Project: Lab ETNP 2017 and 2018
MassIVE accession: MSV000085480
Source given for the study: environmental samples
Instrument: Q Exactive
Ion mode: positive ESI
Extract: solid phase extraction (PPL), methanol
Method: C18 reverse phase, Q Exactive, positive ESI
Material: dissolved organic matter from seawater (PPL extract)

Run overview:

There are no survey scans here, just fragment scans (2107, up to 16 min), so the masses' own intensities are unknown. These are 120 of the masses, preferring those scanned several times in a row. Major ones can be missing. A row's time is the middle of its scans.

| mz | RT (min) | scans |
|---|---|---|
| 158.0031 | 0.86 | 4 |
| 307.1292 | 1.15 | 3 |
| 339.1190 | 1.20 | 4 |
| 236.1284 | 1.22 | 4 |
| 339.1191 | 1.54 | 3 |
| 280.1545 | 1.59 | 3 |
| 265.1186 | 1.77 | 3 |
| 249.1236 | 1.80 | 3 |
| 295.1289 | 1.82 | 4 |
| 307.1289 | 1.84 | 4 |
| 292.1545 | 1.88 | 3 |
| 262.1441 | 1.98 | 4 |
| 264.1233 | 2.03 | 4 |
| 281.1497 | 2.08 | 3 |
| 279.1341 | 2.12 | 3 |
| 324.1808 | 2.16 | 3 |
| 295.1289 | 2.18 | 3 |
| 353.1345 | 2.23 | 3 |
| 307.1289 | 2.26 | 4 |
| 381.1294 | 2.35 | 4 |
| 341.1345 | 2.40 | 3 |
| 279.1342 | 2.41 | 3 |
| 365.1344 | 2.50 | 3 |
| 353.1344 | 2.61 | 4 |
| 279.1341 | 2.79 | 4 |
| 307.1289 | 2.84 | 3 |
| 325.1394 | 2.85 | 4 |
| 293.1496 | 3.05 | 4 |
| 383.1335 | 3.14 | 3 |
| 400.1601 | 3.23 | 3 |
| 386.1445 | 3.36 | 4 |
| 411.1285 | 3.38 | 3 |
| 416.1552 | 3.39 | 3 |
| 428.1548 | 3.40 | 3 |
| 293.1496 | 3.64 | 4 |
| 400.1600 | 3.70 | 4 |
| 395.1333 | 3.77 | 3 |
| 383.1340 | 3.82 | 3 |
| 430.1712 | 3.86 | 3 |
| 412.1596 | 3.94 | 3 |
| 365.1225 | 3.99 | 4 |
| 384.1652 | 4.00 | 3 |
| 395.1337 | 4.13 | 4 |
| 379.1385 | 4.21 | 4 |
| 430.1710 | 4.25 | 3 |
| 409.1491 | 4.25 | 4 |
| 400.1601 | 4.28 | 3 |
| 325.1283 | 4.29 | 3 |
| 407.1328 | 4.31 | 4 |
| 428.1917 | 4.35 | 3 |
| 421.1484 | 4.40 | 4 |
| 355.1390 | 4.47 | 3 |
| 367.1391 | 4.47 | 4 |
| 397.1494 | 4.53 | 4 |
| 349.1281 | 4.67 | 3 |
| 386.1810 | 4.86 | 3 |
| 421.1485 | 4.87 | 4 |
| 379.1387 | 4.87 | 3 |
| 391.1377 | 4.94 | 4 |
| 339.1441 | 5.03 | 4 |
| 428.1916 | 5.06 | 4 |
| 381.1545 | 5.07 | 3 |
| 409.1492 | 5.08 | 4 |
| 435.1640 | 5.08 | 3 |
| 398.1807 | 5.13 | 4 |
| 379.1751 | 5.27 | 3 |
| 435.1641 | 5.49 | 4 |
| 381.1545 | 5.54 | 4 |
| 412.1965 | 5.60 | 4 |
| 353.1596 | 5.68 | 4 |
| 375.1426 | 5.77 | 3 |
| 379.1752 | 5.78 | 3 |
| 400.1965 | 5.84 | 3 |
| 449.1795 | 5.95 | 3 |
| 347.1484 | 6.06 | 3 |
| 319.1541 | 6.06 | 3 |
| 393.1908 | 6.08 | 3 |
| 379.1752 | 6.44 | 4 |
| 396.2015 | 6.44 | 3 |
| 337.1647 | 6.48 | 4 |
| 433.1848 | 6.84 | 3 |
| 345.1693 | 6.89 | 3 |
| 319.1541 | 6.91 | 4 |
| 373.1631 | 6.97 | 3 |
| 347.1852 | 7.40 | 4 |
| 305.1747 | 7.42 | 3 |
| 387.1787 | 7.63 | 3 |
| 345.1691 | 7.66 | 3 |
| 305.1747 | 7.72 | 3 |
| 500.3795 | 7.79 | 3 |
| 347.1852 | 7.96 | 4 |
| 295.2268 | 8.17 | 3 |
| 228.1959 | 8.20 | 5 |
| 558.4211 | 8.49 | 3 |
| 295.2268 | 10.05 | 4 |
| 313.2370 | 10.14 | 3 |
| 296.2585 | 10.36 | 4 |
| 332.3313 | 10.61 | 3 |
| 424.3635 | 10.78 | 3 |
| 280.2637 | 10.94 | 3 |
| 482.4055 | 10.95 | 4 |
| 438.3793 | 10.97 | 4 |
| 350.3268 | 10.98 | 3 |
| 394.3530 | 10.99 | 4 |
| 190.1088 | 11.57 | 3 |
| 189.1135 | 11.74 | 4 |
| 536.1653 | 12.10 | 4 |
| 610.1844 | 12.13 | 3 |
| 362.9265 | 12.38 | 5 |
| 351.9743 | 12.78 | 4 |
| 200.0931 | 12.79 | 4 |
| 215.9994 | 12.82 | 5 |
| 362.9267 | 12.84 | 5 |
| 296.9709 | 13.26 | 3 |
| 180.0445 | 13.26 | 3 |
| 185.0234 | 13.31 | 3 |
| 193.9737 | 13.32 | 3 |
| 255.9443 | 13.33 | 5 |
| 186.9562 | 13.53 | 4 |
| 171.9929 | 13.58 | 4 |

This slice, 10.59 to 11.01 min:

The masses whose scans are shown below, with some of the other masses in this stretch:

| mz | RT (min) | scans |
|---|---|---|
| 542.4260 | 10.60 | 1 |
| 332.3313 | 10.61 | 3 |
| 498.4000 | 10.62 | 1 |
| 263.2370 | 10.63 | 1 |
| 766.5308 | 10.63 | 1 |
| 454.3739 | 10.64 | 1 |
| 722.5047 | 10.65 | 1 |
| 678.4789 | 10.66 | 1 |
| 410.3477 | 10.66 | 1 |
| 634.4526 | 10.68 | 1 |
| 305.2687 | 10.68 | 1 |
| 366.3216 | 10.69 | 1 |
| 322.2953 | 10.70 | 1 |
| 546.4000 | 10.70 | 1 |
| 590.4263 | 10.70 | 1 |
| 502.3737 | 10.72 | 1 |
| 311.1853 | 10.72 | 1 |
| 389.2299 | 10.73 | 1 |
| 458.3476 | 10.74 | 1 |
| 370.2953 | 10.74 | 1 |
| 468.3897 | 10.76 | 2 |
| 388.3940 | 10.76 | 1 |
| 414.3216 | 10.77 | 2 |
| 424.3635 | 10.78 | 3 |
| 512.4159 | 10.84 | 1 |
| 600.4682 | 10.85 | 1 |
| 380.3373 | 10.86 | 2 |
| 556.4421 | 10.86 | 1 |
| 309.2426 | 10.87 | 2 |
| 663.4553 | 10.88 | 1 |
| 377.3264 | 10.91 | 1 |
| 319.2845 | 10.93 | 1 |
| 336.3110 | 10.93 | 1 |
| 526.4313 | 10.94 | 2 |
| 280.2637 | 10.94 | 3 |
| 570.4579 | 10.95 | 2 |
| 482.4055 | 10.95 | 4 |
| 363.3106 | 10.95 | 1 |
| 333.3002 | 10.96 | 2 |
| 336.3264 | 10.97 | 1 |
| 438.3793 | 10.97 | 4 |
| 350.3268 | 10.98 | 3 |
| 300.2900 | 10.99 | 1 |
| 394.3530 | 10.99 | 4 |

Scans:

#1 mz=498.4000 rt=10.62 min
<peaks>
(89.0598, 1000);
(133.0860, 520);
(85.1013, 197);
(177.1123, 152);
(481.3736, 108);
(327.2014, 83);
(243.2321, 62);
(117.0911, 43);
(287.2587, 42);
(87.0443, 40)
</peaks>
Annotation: [M+NH4]+ of C25H52O8; a weak lead is CCCCCCCCCCCOCCOCCOCCOCCOCCOCCOCCO or something close to it. Estimated probability 0.56. Class: Organooxygen compounds.
Peaks: 85.1013 = C6H13+ | 87.0443 = C4H7O2+ | 89.0598 = C4H9O2+ | 117.0911 = C6H13O2+ | 133.0860 = C6H13O3+ | 177.1123 = C8H17O4+ | 243.2321 = C15H31O2+ | 327.2014 = C14H31O8+ loss of C11H25N | 481.3736 = C25H53O8+ loss of NH3

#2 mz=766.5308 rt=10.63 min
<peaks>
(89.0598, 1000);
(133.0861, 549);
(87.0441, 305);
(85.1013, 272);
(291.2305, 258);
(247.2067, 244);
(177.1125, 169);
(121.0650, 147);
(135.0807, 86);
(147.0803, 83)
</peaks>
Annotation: [M+NH4]+ of C39H72O13; a weak lead is CCCCCCCCCc1ccc(OCCOCCOCCOCCOCCOCCOCCOCCOCCOCCOCCOCCO)cc1 or something close to it. Estimated probability 0.52.
Ranked candidates for C39H72O13 [M+NH4]+: 0.33 CCCCCCCCCc1ccc(OCCOCCOCCOCCOCCOCCOCCOCCOCCOCCOCCOCCO)cc1 | 0.04 CCCCCCC(C)(C)c1ccc(OCCOCCOCCOCCOCCOCCOCCOCCOCCOCCOCCOCCO)cc1 | 0.63 something else
Peaks: 85.1013 = C6H13+ | 87.0441 = C4H7O2+ | 89.0598 = C4H9O2+ | 121.0650 = C8H9O+ | 133.0861 = C6H13O3+ | 135.0807 = C9H11O+ | 147.0803 = C10H11O+ | 177.1125 = C8H17O4+ | 247.2067 = C17H27O+

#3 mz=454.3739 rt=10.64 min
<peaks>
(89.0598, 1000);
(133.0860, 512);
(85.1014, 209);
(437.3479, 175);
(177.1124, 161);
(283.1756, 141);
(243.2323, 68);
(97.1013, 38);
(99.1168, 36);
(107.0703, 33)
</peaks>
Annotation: [M+NH4]+ of C23H48O7; a weak lead is CCCCCCCCCCCOCCOCCOCCOCCOCCOCCO or something close to it. Estimated probability 0.66. Class: Organooxygen compounds.
Peaks: 85.1014 = C6H13+ | 89.0598 = C4H9O2+ | 133.0860 = C6H13O3+ | 177.1124 = C8H17O4+ | 243.2323 = C15H31O2+ | 283.1756 = C12H27O7+ loss of C11H25N | 437.3479 = C23H49O7+ loss of NH3

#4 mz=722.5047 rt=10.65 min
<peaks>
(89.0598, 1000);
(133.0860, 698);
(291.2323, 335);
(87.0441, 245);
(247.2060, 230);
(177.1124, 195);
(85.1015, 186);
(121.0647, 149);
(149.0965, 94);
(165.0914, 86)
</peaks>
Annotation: [M+NH4]+ of C37H68O12; a weak lead is CCCCCCCCCc1ccc(OCCOCCOCCOCCOCCOCCOCCOCCOCCOCCOCCO)cc1 or something close to it. Estimated probability 0.52.
Ranked candidates for C37H68O12 [M+NH4]+: 0.37 CCCCCCCCCc1ccc(OCCOCCOCCOCCOCCOCCOCCOCCOCCOCCOCCO)cc1 | 0.11 CCCCCCC(C)(C)c1ccc(OCCOCCOCCOCCOCCOCCOCCOCCOCCOCCOCCO)cc1 | 0.06 CCC(C)CCC(CC)c1ccc(OCCOCCOCCOCCOCCOCCOCCOCCOCCOCCOCCO)cc1 | 0.46 something else
Peaks: 85.1015 = C6H13+ | 87.0441 = C4H7O2+ | 89.0598 = C4H9O2+ | 121.0647 = C8H9O+ | 133.0860 = C6H13O3+ | 149.0965 = C10H13O+ | 165.0914 = C10H13O2+ | 177.1124 = C8H17O4+ | 247.2060 = C17H27O+ | 291.2323 = C19H31O2+

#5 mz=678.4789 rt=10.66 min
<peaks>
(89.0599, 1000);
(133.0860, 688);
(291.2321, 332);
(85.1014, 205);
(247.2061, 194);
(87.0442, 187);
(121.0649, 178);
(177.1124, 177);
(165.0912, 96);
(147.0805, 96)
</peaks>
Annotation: [M+NH4]+ of C35H64O11; a weak lead is CCCCCCCCCc1ccc(OCCOCCOCCOCCOCCOCCOCCOCCOCCOCCO)cc1 or something close to it. Estimated probability 0.52. Class: Phenol ethers.
Ranked candidates for C35H64O11 [M+NH4]+: 0.18 CCCCCCCCCc1ccc(OCCOCCOCCOCCOCCOCCOCCOCCOCCOCCO)cc1 | 0.14 CCCCCCC(C)(C)c1ccc(OCCOCCOCCOCCOCCOCCOCCOCCOCCOCCO)cc1 | 0.06 CC(C)CC(C)CC(C)c1ccc(OCCOCCOCCOCCOCCOCCOCCOCCOCCOCCO)cc1 | 0.62 something else
Peaks: 85.1014 = C6H13+ | 87.0442 = C4H7O2+ | 89.0599 = C4H9O2+ | 121.0649 = C8H9O+ | 133.0860 = C6H13O3+ | 147.0805 = C10H11O+ | 165.0912 = C10H13O2+ | 177.1124 = C8H17O4+ | 247.2061 = C17H27O+ | 291.2321 = C19H31O2+

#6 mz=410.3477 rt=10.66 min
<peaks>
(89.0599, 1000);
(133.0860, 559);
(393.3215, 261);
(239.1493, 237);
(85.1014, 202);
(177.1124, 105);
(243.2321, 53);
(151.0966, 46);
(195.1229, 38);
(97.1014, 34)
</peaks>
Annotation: [M+NH4]+ of C21H44O6; a weak lead is 2-[2-[2-[2-(2-undecoxyethoxy)ethoxy]ethoxy]ethoxy]ethanol, CCCCCCCCCCCOCCOCCOCCOCCOCCO or something close to it. Estimated probability 0.66. Class: Organooxygen compounds.
Peaks: 85.1014 = C6H13+ | 151.0966 = C6H15O4+ | 239.1493 = C10H23O6+ loss of C11H25N | 393.3215 = C21H45O6+ loss of NH3

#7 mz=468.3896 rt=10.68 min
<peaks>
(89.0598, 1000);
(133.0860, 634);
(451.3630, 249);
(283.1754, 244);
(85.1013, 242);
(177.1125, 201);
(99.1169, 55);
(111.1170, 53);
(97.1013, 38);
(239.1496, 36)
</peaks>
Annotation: C24H54NO7+; most likely C24H50O7 as [M+NH4]+. No structure assigned. Estimated probability 0.82. Class: Organooxygen compounds.
Ranked candidates for C24H50O7 [M+NH4]+: 0.38 Hexaethylene glycol monododecyl ether, CCCCCCCCCCCCOCCOCCOCCOCCOCCOCCO | 0.05 CCCCCCCCCCC(C)OCCOCCOCCOCCOCCOCCO (in silico) | 0.57 something else
Peaks: 85.1013 = C6H13+ | 99.1169 = C7H15+ | 111.1170 = C8H15+ | 283.1754 = C12H27O7+ loss of C12H27N | 451.3630 = C24H51O7+ loss of NH3

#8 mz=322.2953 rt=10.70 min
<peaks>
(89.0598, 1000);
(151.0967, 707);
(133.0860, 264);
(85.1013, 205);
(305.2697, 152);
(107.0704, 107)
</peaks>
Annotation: [M+NH4]+ of C17H36O4; a weak lead is 2-[2-(2-undecoxyethoxy)ethoxy]ethanol, CCCCCCCCCCCOCCOCCOCCO or something close to it. Estimated probability 0.69. Class: Organooxygen compounds.
Peaks: 85.1013 = C6H13+ | 107.0704 = C4H11O3+ | 151.0967 = C6H15O4+ loss of C11H25N | 305.2697 = C17H37O4+ loss of NH3

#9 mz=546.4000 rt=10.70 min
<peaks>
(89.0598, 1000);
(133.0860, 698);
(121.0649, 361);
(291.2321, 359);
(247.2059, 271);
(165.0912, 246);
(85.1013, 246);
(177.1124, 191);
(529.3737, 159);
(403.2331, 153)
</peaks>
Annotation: [M+NH4]+ of C29H52O8; a weak lead is CCCCCCCCCc1ccc(OCCOCCOCCOCCOCCOCCOCCO)cc1 or something close to it. Estimated probability 0.52. Class: Benzene and substituted derivatives.
Ranked candidates for C29H52O8 [M+NH4]+: 0.22 CCCCCCCCCc1ccc(OCCOCCOCCOCCOCCOCCOCCO)cc1 | 0.18 CCCCCCC(C)(C)c1ccc(OCCOCCOCCOCCOCCOCCOCCO)cc1 | 0.60 something else
Peaks: 85.1013 = C6H13+ | 121.0649 = C8H9O+ | 165.0912 = C10H13O2+ | 247.2059 = C17H27O+ | 291.2321 = C19H31O2+ | 403.2331 = C20H35O8+ loss of C9H21N | 529.3737 = C29H53O8+ loss of NH3

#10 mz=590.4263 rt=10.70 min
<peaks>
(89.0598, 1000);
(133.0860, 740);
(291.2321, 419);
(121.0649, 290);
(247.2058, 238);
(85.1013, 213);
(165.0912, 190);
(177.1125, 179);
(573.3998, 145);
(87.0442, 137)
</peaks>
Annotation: [M+NH4]+ of C31H56O9; a weak lead is CCCCCCCCCc1ccc(OCCOCCOCCOCCOCCOCCOCCOCCO)cc1 or something close to it. Estimated probability 0.52.
Ranked candidates for C31H56O9 [M+NH4]+: 0.30 CCCCCCCCCc1ccc(OCCOCCOCCOCCOCCOCCOCCOCCO)cc1 | 0.20 CCCCCCC(C)(C)c1ccc(OCCOCCOCCOCCOCCOCCOCCOCCO)cc1 | 0.50 something else
Peaks: 85.1013 = C6H13+ | 87.0442 = C4H7O2+ | 121.0649 = C8H9O+ | 165.0912 = C10H13O2+ | 247.2058 = C17H27O+ | 291.2321 = C19H31O2+ | 573.3998 = C31H57O9+ loss of NH3

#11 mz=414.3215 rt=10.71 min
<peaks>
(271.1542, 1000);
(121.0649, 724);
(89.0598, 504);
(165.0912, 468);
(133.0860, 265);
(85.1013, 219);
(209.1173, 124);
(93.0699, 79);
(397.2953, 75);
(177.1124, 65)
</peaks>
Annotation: C23H44NO5+; most likely C23H40O5 as [M+NH4]+. No structure assigned. Estimated probability 1.00.
Peaks: 85.1013 = C6H13+ | 93.0699 = C7H9+ | 121.0649 = C8H9O+ | 165.0912 = C10H13O2+ | 209.1173 = C12H17O3+ | 271.1542 = C14H23O5+ loss of C9H21N | 397.2953 = C23H41O5+ loss of NH3

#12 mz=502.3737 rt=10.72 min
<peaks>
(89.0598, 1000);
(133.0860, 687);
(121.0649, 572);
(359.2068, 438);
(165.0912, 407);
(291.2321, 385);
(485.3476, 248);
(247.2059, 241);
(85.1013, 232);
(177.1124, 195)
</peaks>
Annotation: C27H52NO7+; most likely C27H48O7 as [M+NH4]+. No structure assigned. Estimated probability 1.00.
Ranked candidates for C27H48O7 [M+NH4]+: 0.21 CCCCCCC(C)(C)c1ccc(OCCOCCOCCOCCOCCOCCO)cc1 | 0.14 CCCCCCCCCc1ccc(OCCOCCOCCOCCOCCOCCO)cc1 | 0.65 something else
Peaks: 85.1013 = C6H13+ | 121.0649 = C8H9O+ | 165.0912 = C10H13O2+ | 247.2059 = C17H27O+ | 359.2068 = C18H31O7+ loss of C9H21N | 485.3476 = C27H49O7+ loss of NH3

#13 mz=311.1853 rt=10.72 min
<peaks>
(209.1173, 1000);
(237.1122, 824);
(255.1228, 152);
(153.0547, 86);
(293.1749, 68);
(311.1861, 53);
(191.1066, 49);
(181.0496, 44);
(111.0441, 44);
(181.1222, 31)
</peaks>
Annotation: C17H27O5+; most likely C17H26O5 as [M+H]+. No structure assigned. Estimated probability 0.83.
Peaks: 111.0441 = C6H7O2+ | 153.0547 = C8H9O3+ loss of C9H18O2 | 181.0496 = C9H9O4+ loss of C8H18O | 191.1066 = C12H15O2+ loss of C5H12O3 | 209.1173 = C12H17O3+ loss of C5H10O2 | 237.1122 = C13H17O4+ loss of C4H10O | 255.1228 = C13H19O5+ loss of C4H8 | 293.1749 = C17H25O4+ loss of H2O | 311.1861 = precursor

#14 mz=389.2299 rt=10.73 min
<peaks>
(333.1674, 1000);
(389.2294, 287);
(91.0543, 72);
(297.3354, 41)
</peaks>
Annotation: Tentative composition C21H34NaO5+. Estimated probability 0.52.
Peaks: 91.0543 = C7H7+ | 333.1674 = C17H26NaO5+ loss of C4H8 | 389.2294 = precursor

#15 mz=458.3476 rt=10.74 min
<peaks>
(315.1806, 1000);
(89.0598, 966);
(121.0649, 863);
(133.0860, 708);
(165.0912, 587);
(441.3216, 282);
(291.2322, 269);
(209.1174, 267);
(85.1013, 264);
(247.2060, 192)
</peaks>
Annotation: C25H48NO6+; most likely C25H44O6 as [M+NH4]+. No structure assigned. Estimated probability 1.00. Class: Benzene and substituted derivatives.
Ranked candidates for C25H44O6 [M+NH4]+: 0.28 CCCCCCC(C)(C)c1ccc(OCCOCCOCCOCCOCCO)cc1 | 0.14 CCCCCCCCCc1ccc(OCCOCCOCCOCCOCCO)cc1 | 0.58 something else
Peaks: 85.1013 = C6H13+ | 121.0649 = C8H9O+ | 165.0912 = C10H13O2+ | 209.1174 = C12H17O3+ | 247.2060 = C17H27O+ | 315.1806 = C16H27O6+ loss of C9H21N | 441.3216 = C25H45O6+ loss of NH3

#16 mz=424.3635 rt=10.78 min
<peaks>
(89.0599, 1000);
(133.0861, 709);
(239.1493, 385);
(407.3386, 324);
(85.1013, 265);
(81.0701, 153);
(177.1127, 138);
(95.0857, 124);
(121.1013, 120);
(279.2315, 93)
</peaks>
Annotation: [M+NH4]+ of C22H46O6; probably Laureth-5, CCCCCCCCCCCCOCCOCCOCCOCCOCCO or a near isomer. Estimated probability 0.78. Class: Organooxygen compounds.
Peaks: 81.0701 = C6H9+ | 85.1013 = C6H13+ | 95.0857 = C7H11+ | 121.1013 = C9H13+ | 239.1493 = C10H23O6+ loss of C12H27N

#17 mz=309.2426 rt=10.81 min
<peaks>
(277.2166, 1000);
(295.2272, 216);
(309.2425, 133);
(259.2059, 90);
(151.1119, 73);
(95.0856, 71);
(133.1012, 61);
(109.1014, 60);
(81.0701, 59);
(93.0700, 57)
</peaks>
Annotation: Tentatively the lipid FA 18:3;O methyl ester (C19H32O3, [M+H]+). Estimated probability 0.70.
Peaks: 81.0701 = C6H9+ | 93.0700 = C7H9+ | 95.0856 = C7H11+ | 109.1014 = C8H13+ | 133.1012 = C10H13+ loss of C9H20O3 | 151.1119 = C10H15O+ loss of C9H18O2 | 259.2059 = C18H27O+ | 277.2166 = C18H29O2+ loss of CH4O | 295.2272 = C18H31O3+ loss of CH2 | 309.2425 = precursor

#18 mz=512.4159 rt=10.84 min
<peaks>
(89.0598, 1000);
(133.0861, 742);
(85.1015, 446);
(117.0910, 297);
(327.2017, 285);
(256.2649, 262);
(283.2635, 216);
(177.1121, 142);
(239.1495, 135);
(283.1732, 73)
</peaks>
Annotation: [M+NH4]+ of C26H54O8; a weak lead is Dodecylheptaglycol, CCCCCCCCCCCCOCCOCCOCCOCCOCCOCCOCCO or something close to it. Estimated probability 0.66. Class: Organooxygen compounds.
Peaks: 85.1015 = C6H13+ | 89.0598 = C4H9O2+ | 117.0910 = C6H13O2+ | 133.0861 = C6H13O3+ | 177.1121 = C8H17O4+ | 239.1495 = C10H23O6+ | 327.2017 = C14H31O8+ loss of C12H27N

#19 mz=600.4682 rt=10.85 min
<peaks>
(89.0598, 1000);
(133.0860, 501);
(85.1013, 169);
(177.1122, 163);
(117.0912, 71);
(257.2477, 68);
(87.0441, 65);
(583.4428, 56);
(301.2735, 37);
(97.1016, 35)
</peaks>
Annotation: [M+NH4]+ of C30H62O10; a weak lead is CCCCCCCCCCOCC(C)OCC(C)OCCOCCOCCOCCOCCOCCOCCO or something close to it. Estimated probability 0.50. Class: Organooxygen compounds.
Peaks: 85.1013 = C6H13+ | 87.0441 = C4H7O2+ | 89.0598 = C4H9O2+ | 117.0912 = C6H13O2+ | 133.0860 = C6H13O3+ | 177.1122 = C8H17O4+ | 257.2477 = C16H33O2+ | 583.4428 = C30H63O10+ loss of NH3

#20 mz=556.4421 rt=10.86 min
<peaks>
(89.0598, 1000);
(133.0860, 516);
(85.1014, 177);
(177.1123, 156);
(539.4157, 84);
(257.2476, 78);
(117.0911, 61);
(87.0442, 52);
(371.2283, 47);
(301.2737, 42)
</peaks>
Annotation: [M+NH4]+ of C28H58O9; a weak lead is Octaethylene glycol monododecyl ether, CCCCCCCCCCCCOCCOCCOCCOCCOCCOCCOCCOCCO or something close to it. Estimated probability 0.58. Class: Organooxygen compounds.
Peaks: 85.1014 = C6H13+ | 87.0442 = C4H7O2+ | 89.0598 = C4H9O2+ | 117.0911 = C6H13O2+ | 133.0860 = C6H13O3+ | 177.1123 = C8H17O4+ | 257.2476 = C16H33O2+ | 301.2737 = C18H37O3+ | 371.2283 = C16H35O9+ loss of C12H27N | 539.4157 = C28H59O9+ loss of NH3

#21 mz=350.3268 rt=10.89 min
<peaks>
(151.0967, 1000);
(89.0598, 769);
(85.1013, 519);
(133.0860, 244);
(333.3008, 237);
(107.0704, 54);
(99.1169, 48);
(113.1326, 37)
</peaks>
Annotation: [M+NH4]+ of C19H40O4; a weak lead is 2-[2-(2-tridecoxyethoxy)ethoxy]ethanol, CCCCCCCCCCCCCOCCOCCOCCO or something close to it. Estimated probability 0.57. Class: Organooxygen compounds.
Peaks: 85.1013 = C6H13+ | 99.1169 = C7H15+ | 107.0704 = C4H11O3+ | 151.0967 = C6H15O4+ loss of C13H29N | 333.3008 = C19H41O4+ loss of NH3

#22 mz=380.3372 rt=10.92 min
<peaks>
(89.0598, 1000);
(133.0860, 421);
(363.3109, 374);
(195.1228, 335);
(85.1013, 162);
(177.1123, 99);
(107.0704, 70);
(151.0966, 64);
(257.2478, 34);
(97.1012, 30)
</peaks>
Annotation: [M+NH4]+ of C20H42O5; probably 3,6,9,12-Tetraoxatetracosan-1-ol, CCCCCCCCCCCCOCCOCCOCCOCCO or a near isomer. Estimated probability 0.83. Class: Organooxygen compounds.
Peaks: 85.1013 = C6H13+ | 107.0704 = C4H11O3+ | 151.0966 = C6H15O4+ | 195.1228 = C8H19O5+ loss of C12H27N | 363.3109 = C20H43O5+ loss of NH3

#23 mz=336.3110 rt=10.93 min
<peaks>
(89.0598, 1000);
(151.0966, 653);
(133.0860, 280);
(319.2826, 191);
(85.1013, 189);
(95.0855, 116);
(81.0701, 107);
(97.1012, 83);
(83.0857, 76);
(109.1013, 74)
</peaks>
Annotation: [M+NH4]+ of C18H38O4; probably Triethylene Glycol Monododecyl Ether, CCCCCCCCCCCCOCCOCCOCCO or a near isomer. Estimated probability 0.70.
Peaks: 81.0701 = C6H9+ | 83.0857 = C6H11+ | 85.1013 = C6H13+ | 95.0855 = C7H11+ | 97.1012 = C7H13+ | 109.1013 = C8H13+ | 151.0966 = C6H15O4+ loss of C12H27N

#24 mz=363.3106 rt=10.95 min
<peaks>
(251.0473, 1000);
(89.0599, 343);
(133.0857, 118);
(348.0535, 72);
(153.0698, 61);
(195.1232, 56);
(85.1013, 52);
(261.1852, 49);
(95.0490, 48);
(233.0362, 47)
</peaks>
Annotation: Ion formula C20H43O5+; adduct and structure open.

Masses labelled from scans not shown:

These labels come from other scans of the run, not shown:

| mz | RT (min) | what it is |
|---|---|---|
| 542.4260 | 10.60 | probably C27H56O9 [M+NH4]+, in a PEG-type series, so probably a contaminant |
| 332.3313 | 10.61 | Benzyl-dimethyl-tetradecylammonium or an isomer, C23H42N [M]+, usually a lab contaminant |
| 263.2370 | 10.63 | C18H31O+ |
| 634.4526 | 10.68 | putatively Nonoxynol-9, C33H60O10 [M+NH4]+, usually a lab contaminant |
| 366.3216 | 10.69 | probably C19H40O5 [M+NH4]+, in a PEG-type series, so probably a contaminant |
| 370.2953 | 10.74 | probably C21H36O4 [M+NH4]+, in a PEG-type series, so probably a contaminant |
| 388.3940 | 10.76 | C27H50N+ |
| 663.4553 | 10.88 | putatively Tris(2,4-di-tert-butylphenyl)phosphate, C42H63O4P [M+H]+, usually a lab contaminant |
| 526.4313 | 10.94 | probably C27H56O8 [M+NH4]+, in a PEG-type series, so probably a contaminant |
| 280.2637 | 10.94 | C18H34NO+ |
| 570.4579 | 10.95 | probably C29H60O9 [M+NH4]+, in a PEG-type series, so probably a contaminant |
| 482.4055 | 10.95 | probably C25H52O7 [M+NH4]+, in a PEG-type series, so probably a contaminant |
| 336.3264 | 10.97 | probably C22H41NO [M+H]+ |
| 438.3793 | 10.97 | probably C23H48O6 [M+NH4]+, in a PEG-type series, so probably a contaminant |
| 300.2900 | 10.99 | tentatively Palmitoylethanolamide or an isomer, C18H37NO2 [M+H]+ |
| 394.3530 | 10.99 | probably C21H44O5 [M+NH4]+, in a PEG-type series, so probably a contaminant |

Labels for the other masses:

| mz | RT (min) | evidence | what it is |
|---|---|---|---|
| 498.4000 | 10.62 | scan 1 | tentatively CCCCCCCCCCCOCCOCCOCCOCCOCCOCCOCCO or an isomer, C25H52O8 [M+NH4]+, usually a lab contaminant |
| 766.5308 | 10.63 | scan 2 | tentatively CCCCCCCCCc1ccc(OCCOCCOCCOCCOCCOCCOCCOCCOCCOCCOCCOCCO)cc1 or an isomer, C39H72O13 [M+NH4]+, usually a lab contaminant |
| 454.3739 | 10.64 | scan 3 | tentatively CCCCCCCCCCCOCCOCCOCCOCCOCCOCCO or an isomer, C23H48O7 [M+NH4]+, usually a lab contaminant |
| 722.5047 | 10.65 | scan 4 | tentatively CCCCCCCCCc1ccc(OCCOCCOCCOCCOCCOCCOCCOCCOCCOCCOCCO)cc1 or an isomer, C37H68O12 [M+NH4]+, usually a lab contaminant |
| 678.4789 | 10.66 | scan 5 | tentatively CCCCCCCCCc1ccc(OCCOCCOCCOCCOCCOCCOCCOCCOCCOCCO)cc1 or an isomer, C35H64O11 [M+NH4]+, usually a lab contaminant |
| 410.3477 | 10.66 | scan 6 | tentatively 2-[2-[2-[2-(2-undecoxyethoxy)ethoxy]ethoxy]ethoxy]ethanol or an isomer, C21H44O6 [M+NH4]+, usually a lab contaminant |
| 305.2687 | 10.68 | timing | probably [M+H]+ of the molecule that gives 322.2953 (tentatively 2-[2-(2-undecoxyethoxy)ethoxy]ethanol or an isomer), usually a lab contaminant |
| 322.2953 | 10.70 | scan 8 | tentatively 2-[2-(2-undecoxyethoxy)ethoxy]ethanol or an isomer, C17H36O4 [M+NH4]+, usually a lab contaminant |
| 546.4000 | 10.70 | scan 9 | tentatively CCCCCCCCCc1ccc(OCCOCCOCCOCCOCCOCCOCCO)cc1 or an isomer, C29H52O8 [M+NH4]+, usually a lab contaminant |
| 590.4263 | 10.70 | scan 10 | tentatively CCCCCCCCCc1ccc(OCCOCCOCCOCCOCCOCCOCCOCCO)cc1 or an isomer, C31H56O9 [M+NH4]+, usually a lab contaminant |
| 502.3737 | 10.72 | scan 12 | probably C27H48O7 [M+NH4]+, in a PEG-type series, so probably a contaminant |
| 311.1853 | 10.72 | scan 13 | probably C17H26O5 [M+H]+ |
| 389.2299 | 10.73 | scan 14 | tentatively C21H34NaO5+ |
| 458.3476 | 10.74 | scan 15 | probably C25H44O6 [M+NH4]+, in a PEG-type series, so probably a contaminant |
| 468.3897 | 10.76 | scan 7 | probably C24H50O7 [M+NH4]+, in a PEG-type series, so probably a contaminant |
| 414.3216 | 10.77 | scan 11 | probably C23H40O5 [M+NH4]+, in a PEG-type series, so probably a contaminant |
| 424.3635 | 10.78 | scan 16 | likely Laureth-5 or an isomer, C22H46O6 [M+NH4]+, usually a lab contaminant |
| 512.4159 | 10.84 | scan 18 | tentatively Dodecylheptaglycol or an isomer, C26H54O8 [M+NH4]+, usually a lab contaminant |
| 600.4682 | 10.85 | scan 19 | tentatively CCCCCCCCCCOCC(C)OCC(C)OCCOCCOCCOCCOCCOCCOCCO or an isomer, C30H62O10 [M+NH4]+, usually a lab contaminant |
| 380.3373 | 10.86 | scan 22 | likely 3,6,9,12-Tetraoxatetracosan-1-ol or an isomer, C20H42O5 [M+NH4]+, usually a lab contaminant |
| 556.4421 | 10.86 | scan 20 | tentatively Octaethylene glycol monododecyl ether or an isomer, C28H58O9 [M+NH4]+, usually a lab contaminant |
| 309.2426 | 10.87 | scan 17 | tentatively FA 18:3;O methyl ester, C19H32O3 [M+H]+ |
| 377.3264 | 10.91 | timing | probably [M+H]+ of the molecule that gives 394.3530 (C21H44O5), in a PEG-type series, so probably a contaminant |
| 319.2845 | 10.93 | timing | probably [M+H]+ of the molecule that gives 336.3110 (likely Triethylene Glycol Monododecyl Ether or an isomer), usually a lab contaminant |
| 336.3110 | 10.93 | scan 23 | likely Triethylene Glycol Monododecyl Ether or an isomer, C18H38O4 [M+NH4]+, usually a lab contaminant |
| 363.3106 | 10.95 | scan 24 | probably C20H43O5+ |
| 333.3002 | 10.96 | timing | probably [M+H]+ of the molecule that gives 350.3268 (tentatively 2-[2-(2-tridecoxyethoxy)ethoxy]ethanol or an isomer), usually a lab contaminant |
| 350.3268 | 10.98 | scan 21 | tentatively 2-[2-(2-tridecoxyethoxy)ethoxy]ethanol or an isomer, C19H40O4 [M+NH4]+, usually a lab contaminant |

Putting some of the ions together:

- At 10.70 min, 2 masses probably come from one molecule, tentatively 2-[2-(2-undecoxyethoxy)ethoxy]ethanol or an isomer (C17H36O4), usually a lab contaminant: 322.2953 [M+NH4]+ and 305.2687 [M+H]+.
- At 10.93 min, 2 masses probably come from one molecule, likely Triethylene Glycol Monododecyl Ether or an isomer (C18H38O4), usually a lab contaminant: 336.3110 [M+NH4]+ and 319.2845 [M+H]+.
- At 10.98 min, 2 masses probably come from one molecule, tentatively 2-[2-(2-tridecoxyethoxy)ethoxy]ethanol or an isomer (C19H40O4), usually a lab contaminant: 350.3268 [M+NH4]+ and 333.3002 [M+H]+.
- At 10.99 min, 2 masses probably come from one molecule, C21H44O5, in a PEG-type series, so probably a contaminant: 394.3530 [M+NH4]+ and 377.3264 [M+H]+.